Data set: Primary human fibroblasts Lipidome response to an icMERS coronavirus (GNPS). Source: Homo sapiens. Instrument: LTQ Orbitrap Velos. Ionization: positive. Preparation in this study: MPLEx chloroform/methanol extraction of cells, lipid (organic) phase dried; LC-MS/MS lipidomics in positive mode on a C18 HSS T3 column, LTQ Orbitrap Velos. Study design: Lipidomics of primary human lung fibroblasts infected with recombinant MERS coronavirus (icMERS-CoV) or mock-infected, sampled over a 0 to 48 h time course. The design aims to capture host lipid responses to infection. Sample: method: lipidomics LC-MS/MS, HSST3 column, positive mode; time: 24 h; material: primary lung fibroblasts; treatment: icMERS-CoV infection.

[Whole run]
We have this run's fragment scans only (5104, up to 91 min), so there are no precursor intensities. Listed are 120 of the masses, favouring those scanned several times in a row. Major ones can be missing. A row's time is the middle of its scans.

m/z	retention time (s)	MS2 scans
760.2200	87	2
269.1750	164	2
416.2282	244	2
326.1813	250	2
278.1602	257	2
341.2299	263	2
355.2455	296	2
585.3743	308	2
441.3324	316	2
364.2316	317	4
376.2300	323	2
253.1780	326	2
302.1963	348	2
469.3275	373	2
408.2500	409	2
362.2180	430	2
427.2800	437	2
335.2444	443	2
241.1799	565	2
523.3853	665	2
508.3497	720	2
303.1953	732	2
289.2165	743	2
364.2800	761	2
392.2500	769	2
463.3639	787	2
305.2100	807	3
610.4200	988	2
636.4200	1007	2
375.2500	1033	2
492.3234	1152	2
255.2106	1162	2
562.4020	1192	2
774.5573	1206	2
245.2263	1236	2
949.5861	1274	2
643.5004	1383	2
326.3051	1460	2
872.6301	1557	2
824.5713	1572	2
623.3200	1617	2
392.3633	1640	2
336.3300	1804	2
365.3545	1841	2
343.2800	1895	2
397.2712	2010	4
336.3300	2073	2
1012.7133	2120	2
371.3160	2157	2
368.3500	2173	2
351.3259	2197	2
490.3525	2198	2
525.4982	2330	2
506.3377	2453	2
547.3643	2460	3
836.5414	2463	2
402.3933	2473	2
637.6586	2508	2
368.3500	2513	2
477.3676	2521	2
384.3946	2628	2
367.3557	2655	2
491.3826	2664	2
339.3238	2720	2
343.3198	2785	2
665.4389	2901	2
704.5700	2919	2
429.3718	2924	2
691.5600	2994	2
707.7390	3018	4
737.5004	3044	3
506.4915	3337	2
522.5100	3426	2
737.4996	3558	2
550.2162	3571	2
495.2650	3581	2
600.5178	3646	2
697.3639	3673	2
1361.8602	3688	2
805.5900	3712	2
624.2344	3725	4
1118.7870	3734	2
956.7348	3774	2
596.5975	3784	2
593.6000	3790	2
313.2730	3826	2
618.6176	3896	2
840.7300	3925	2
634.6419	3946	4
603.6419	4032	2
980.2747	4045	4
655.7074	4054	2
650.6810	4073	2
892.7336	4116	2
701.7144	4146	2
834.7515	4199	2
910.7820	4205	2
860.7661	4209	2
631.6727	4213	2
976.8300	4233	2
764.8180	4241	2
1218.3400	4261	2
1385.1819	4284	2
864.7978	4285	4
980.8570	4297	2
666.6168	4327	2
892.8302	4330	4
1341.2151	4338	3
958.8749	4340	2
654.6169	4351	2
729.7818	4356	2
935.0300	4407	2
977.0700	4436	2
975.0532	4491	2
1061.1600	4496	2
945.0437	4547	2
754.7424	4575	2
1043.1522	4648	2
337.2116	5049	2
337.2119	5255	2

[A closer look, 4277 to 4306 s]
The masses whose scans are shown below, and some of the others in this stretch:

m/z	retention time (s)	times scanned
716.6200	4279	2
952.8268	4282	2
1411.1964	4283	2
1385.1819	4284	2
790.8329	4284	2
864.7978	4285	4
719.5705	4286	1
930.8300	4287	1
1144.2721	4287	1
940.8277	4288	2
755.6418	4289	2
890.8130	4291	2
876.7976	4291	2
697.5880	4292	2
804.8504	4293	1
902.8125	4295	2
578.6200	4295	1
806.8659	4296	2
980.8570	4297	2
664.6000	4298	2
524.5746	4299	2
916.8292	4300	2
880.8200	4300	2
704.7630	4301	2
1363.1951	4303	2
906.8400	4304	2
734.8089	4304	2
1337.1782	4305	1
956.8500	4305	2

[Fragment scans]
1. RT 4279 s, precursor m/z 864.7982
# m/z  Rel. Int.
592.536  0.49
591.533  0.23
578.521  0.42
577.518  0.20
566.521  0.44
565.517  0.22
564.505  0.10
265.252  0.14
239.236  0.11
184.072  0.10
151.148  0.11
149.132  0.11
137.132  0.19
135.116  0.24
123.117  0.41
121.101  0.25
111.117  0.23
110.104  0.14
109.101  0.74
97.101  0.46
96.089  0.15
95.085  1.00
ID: triacylglycerol; TG 51:1; C54H102O6; [M+NH4]+.
Fragment ions: 591.533: C38H71O4+ | 577.518: C37H69O4+ | 565.517: C36H69O4+ | 265.252: C18H33O+ | 239.236: C16H31O+ | 151.148: C11H19+ | 149.132: C11H17+ | 137.132: C10H17+ | 135.116: C10H15+ | 123.117: C9H15+ | 121.101: C9H13+ | 111.117: C8H15+ | 109.101: C8H13+ | 97.101: C7H13+ | 95.085: C7H11+

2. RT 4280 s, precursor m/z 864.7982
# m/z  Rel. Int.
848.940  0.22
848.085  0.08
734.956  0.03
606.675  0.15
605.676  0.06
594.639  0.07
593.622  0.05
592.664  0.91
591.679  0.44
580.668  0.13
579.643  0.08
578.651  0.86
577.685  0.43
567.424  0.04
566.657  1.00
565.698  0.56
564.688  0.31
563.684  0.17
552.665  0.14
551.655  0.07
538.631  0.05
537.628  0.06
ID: The ion is C54H106NO6+. A better scan would help confirm this.

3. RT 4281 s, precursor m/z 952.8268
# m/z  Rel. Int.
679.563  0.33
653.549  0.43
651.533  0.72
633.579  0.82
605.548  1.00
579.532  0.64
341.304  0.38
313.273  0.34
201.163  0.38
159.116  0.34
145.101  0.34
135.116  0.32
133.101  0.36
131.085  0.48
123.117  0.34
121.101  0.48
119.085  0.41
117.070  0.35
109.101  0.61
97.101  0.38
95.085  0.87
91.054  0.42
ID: [M+NH4]+ of TG 58:6, C61H106O6 (rule-based lipid annotation). Sum composition; the individual chains are not resolved.
Fragment ions: 679.563: C45H75O4+ | 653.549: C43H73O4+ | 651.533: C43H71O4+ | 633.579: C41H77O4+ | 605.548: C39H73O4+ | 579.532: C37H71O4+ | 341.304: C21H41O3+ | 313.273: C19H37O3+ | 201.163: C15H21+ | 159.116: C12H15+ | 145.101: C11H13+ | 135.116: C10H15+ | 133.101: C10H13+ | 131.085: C10H11+ | 123.117: C9H15+ | 121.101: C9H13+ | 119.085: C9H11+ | 117.070: C9H9+ | 109.101: C8H13+ | 97.101: C7H13+ | 95.085: C7H11+ | 91.054: C7H7+

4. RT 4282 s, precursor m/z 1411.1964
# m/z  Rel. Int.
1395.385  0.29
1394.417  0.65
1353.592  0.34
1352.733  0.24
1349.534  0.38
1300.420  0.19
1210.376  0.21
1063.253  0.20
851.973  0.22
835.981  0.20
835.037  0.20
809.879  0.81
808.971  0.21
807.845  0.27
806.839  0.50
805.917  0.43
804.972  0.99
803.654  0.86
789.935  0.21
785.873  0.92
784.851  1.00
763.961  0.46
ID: Ion formula probably C98H156NO4+. Another ion of the same compound would help confirm this. Some main peaks are unassigned, so the spectrum may be mixed.

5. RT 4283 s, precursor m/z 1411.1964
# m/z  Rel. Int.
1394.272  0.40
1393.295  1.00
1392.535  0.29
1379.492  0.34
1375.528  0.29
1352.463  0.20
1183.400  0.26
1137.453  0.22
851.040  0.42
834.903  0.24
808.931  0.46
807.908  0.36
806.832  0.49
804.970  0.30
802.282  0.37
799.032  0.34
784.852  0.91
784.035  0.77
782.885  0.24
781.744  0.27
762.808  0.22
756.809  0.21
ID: Ion formula probably C98H156NO4+. Another ion of the same compound would help confirm this. Some main peaks are unassigned, so the spectrum may be mixed.

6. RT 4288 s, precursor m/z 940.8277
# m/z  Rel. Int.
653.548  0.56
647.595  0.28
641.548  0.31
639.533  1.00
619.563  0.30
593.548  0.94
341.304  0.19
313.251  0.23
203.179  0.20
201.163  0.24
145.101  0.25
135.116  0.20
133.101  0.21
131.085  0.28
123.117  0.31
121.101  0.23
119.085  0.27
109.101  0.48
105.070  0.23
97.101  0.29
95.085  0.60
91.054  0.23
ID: Lipid: TG 57:5 (C60H106O6, [M+NH4]+).
Fragment ions: 653.548: C43H73O4+ | 647.595: C42H79O4+ | 641.548: C42H73O4+ | 639.533: C42H71O4+ | 619.563: C40H75O4+ | 593.548: C38H73O4+ | 341.304: C21H41O3+ | 313.251: C22H33O+ | 203.179: C15H23+ | 201.163: C15H21+ | 145.101: C11H13+ | 135.116: C10H15+ | 133.101: C10H13+ | 131.085: C10H11+ | 123.117: C9H15+ | 121.101: C9H13+ | 119.085: C9H11+ | 109.101: C8H13+ | 105.070: C8H9+ | 97.101: C7H13+ | 95.085: C7H11+ | 91.054: C7H7+

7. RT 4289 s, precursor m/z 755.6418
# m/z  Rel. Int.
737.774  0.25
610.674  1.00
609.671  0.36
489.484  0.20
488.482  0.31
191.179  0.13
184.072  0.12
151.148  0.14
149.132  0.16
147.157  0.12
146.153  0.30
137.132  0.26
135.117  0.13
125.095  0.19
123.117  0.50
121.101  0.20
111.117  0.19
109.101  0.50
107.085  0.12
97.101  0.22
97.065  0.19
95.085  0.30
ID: By mass alone: 151.148 C11H19+, 149.132 C11H17+, 146.153 C8H20NO+, 137.132 C10H17+, 135.117 C10H15+, 123.117 C9H15+, 121.101 C9H13+, 111.117 C8H15+, 109.101 C8H13+, 107.085 C8H11+, 97.101 C7H13+, 95.085 C7H11+.

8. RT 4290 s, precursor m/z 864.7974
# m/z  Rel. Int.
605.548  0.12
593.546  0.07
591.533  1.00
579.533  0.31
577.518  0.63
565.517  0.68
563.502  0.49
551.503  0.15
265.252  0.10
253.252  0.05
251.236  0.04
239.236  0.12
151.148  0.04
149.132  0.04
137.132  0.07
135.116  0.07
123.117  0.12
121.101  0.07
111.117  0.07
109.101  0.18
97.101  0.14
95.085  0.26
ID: Level 3: TG 51:1 | C54H102O6 | [M+NH4]+.
Fragment ions: 605.548: C39H73O4+ | 593.546: C38H73O4+ | 591.533: C38H71O4+ | 579.533: C37H71O4+ | 577.518: C37H69O4+ | 565.517: C36H69O4+ | 563.502: C36H67O4+ | 551.503: C35H67O4+ | 265.252: C18H33O+ | 253.252: C17H33O+ | 239.236: C16H31O+ | 151.148: C11H19+ | 149.132: C11H17+ | 137.132: C10H17+ | 135.116: C10H15+ | 123.117: C9H15+ | 121.101: C9H13+ | 111.117: C8H15+ | 109.101: C8H13+ | 97.101: C7H13+ | 95.085: C7H11+

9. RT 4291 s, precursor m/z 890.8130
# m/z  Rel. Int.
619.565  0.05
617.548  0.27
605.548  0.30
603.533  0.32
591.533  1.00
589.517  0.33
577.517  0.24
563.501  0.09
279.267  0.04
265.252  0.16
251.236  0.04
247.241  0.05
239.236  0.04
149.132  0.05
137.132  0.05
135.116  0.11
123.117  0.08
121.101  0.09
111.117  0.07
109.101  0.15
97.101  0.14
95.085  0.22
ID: triacylglycerol; TG 53:2; C56H104O6; [M+NH4]+.
Fragment ions: 619.565: C40H75O4+ | 617.548: C40H73O4+ | 605.548: C39H73O4+ | 603.533: C39H71O4+ | 591.533: C38H71O4+ | 589.517: C38H69O4+ | 577.517: C37H69O4+ | 563.501: C36H67O4+ | 279.267: C19H35O+ | 265.252: C18H33O+ | 251.236: C17H31O+ | 247.241: C18H31+ | 239.236: C16H31O+ | 149.132: C11H17+ | 137.132: C10H17+ | 135.116: C10H15+ | 123.117: C9H15+ | 121.101: C9H13+ | 111.117: C8H15+ | 109.101: C8H13+ | 97.101: C7H13+ | 95.085: C7H11+

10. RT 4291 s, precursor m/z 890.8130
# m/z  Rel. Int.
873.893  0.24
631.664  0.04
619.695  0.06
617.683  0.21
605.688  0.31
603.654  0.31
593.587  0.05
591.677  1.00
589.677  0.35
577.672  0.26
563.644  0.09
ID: Ion formula probably C56H108NO6+.

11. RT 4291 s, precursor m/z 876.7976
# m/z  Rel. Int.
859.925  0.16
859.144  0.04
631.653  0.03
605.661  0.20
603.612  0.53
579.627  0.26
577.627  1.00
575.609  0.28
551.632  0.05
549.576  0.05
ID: The ion is C55H106NO6+. Confidence 0.94. Class: Glycerolipids. A better scan would help confirm this.
Fragment ions: 605.661: C42H85O+ | 577.627: C40H81O+ | 575.609: C40H79O+

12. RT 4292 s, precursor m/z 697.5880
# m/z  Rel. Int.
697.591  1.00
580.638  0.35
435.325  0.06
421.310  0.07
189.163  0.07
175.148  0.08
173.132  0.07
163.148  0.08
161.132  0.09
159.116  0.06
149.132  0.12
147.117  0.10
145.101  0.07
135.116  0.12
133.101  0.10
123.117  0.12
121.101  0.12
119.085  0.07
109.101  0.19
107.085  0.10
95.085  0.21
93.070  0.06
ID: By mass alone: 173.132 C13H17+, 163.148 C12H19+, 161.132 C12H17+, 159.116 C12H15+, 149.132 C11H17+, 147.117 C11H15+, 145.101 C11H13+, 135.116 C10H15+, 133.101 C10H13+, 123.117 C9H15+, 121.101 C9H13+, 119.085 C9H11+, 109.101 C8H13+, 107.085 C8H11+, 95.085 C7H11+, 93.070 C7H9+.

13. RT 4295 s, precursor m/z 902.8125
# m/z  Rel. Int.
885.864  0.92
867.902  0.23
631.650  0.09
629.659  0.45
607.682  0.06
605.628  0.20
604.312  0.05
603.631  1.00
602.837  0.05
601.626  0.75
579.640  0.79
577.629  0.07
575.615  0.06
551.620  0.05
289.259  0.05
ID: The ion is C57H108NO6+. Confidence 0.99. Class: Glycerolipids.
Fragment ions: 629.659: C44H85O+ | 601.626: C42H81O+ | 579.640: C40H83O+ | 577.629: C40H81O+ | 575.615: C40H79O+

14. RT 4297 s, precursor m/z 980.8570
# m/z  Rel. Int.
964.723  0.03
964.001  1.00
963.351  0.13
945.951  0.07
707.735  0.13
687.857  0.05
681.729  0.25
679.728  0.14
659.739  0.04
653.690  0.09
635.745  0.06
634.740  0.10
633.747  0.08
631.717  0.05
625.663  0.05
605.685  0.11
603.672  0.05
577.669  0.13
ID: Ion formula probably C63H114NO6+. A better scan would help confirm this. Some main peaks are unassigned, so the spectrum may be mixed.

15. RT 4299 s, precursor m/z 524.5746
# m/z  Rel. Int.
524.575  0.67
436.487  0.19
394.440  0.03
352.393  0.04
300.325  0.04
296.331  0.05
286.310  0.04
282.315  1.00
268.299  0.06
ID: Likely formula C35H74NO ([M]+, ion C35H74NO+). Confidence 0.76.
Fragment ions: 524.575: C35H74NO+ (precursor) | 436.487: C30H62N+ | 300.325: C19H42NO+ | 296.331: C20H42N+ | 282.315: C19H40N+ | 268.299: C18H38N+

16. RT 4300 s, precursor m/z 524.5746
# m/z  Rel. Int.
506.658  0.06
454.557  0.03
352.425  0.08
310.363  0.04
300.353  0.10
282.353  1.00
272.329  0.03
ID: The ion is C35H74NO+. A better scan would help confirm this. Some main peaks are unassigned, so the spectrum may be mixed.

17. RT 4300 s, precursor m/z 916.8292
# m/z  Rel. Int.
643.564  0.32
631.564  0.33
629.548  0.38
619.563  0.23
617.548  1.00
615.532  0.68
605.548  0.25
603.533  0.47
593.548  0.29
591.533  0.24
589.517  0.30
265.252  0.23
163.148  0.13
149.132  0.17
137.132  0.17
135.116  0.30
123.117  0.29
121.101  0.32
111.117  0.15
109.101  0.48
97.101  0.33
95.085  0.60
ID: Lipid: TG 55:3 (C58H106O6, [M+NH4]+).
Fragment ions: 643.564: C42H75O4+ | 631.564: C41H75O4+ | 629.548: C41H73O4+ | 619.563: C40H75O4+ | 617.548: C40H73O4+ | 615.532: C40H71O4+ | 605.548: C39H73O4+ | 603.533: C39H71O4+ | 593.548: C38H73O4+ | 591.533: C38H71O4+ | 589.517: C38H69O4+ | 265.252: C18H33O+ | 163.148: C12H19+ | 149.132: C11H17+ | 137.132: C10H17+ | 135.116: C10H15+ | 123.117: C9H15+ | 121.101: C9H13+ | 111.117: C8H15+ | 109.101: C8H13+ | 97.101: C7H13+ | 95.085: C7H11+

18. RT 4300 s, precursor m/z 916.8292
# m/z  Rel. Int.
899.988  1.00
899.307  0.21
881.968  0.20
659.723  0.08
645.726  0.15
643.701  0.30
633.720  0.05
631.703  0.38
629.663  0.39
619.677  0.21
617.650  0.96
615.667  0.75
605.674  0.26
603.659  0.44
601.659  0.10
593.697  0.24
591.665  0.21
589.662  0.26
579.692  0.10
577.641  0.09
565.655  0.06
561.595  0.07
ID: Ion formula probably C58H110NO6+. Confidence 0.81.
Fragment ions: 645.726: C46H93+ | 629.663: C44H85O+ | 619.677: C43H87O+ | 601.659: C43H85+ | 589.662: C42H85+ | 561.595: C39H77O+

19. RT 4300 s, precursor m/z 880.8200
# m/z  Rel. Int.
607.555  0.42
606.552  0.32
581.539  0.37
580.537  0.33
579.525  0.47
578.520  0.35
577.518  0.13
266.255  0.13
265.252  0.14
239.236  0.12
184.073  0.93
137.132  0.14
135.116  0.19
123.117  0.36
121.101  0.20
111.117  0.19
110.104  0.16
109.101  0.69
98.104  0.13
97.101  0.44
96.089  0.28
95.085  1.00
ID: By mass alone: 137.132 C10H17+, 135.116 C10H15+, 123.117 C9H15+, 121.101 C9H13+, 111.117 C8H15+, 109.101 C8H13+, 97.101 C7H13+, 95.085 C7H11+.

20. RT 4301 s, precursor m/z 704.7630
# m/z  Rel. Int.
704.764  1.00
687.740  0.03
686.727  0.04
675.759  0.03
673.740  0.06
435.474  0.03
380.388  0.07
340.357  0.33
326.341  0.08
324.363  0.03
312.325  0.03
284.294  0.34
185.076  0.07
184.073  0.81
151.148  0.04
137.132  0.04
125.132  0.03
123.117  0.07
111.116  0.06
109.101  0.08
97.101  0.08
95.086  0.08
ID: By mass alone: 151.148 C11H19+, 123.117 C9H15+, 111.116 C8H15+, 109.101 C8H13+, 97.101 C7H13+, 95.086 C7H11+.

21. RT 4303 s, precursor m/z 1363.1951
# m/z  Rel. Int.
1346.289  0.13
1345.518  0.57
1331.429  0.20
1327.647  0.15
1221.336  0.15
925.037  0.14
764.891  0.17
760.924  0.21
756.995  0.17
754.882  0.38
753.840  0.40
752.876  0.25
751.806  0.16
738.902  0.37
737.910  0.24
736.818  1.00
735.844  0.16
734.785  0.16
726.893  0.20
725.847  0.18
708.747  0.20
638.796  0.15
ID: Ion formula probably C94H156NO4+. Another ion of the same compound would help confirm this. Some main peaks are unassigned, so the spectrum may be mixed.

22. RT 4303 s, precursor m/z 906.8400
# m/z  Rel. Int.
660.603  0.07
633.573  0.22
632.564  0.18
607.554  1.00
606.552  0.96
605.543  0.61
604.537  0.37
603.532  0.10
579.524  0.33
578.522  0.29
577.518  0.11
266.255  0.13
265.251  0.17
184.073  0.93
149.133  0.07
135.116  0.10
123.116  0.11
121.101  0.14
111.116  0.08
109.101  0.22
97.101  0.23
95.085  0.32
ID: By mass alone: 149.133 C11H17+, 135.116 C10H15+, 123.116 C9H15+, 121.101 C9H13+, 111.116 C8H15+, 109.101 C8H13+, 97.101 C7H13+, 95.085 C7H11+. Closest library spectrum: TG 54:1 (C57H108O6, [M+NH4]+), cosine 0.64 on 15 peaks; too weak to name it.

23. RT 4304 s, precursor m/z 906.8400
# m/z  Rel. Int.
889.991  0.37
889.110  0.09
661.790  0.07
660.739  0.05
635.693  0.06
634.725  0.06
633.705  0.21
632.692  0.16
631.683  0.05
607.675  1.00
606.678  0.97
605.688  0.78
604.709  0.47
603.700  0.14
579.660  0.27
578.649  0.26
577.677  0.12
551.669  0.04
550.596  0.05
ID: Ion formula probably C57H112NO6+. A better scan would help confirm this.

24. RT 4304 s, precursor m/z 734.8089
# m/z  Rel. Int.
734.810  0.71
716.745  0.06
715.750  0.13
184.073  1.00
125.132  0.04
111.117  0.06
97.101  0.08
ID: By mass alone: 111.117 C8H15+, 97.101 C7H13+.

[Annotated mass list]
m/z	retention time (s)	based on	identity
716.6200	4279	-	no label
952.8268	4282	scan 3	TG 58:6, C61H106O6 [M+NH4]+
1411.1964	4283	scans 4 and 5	tentatively C98H156NO4+ (the spectrum may be mixed)
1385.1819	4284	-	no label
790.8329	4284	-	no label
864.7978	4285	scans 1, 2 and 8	TG 51:1, C54H102O6 [M+NH4]+
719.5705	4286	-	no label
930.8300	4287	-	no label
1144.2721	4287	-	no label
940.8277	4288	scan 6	TG 57:5, C60H106O6 [M+NH4]+
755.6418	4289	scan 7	no label
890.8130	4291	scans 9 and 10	TG 53:2, C56H104O6 [M+NH4]+
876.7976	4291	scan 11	probably C55H106NO6+
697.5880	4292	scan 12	no label
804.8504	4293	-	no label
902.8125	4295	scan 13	C57H108NO6+
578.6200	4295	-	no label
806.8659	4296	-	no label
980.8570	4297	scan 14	tentatively C63H114NO6+ (the spectrum may be mixed)
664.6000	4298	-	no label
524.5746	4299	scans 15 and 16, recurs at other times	probably C35H74NO [M]+ (perhaps background, or a peak's tail)
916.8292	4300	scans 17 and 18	TG 55:3, C58H106O6 [M+NH4]+
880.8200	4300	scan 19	no label
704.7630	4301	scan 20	no label
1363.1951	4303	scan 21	tentatively C94H156NO4+ (the spectrum may be mixed)
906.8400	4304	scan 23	tentatively C57H112NO6+
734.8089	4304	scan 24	no label
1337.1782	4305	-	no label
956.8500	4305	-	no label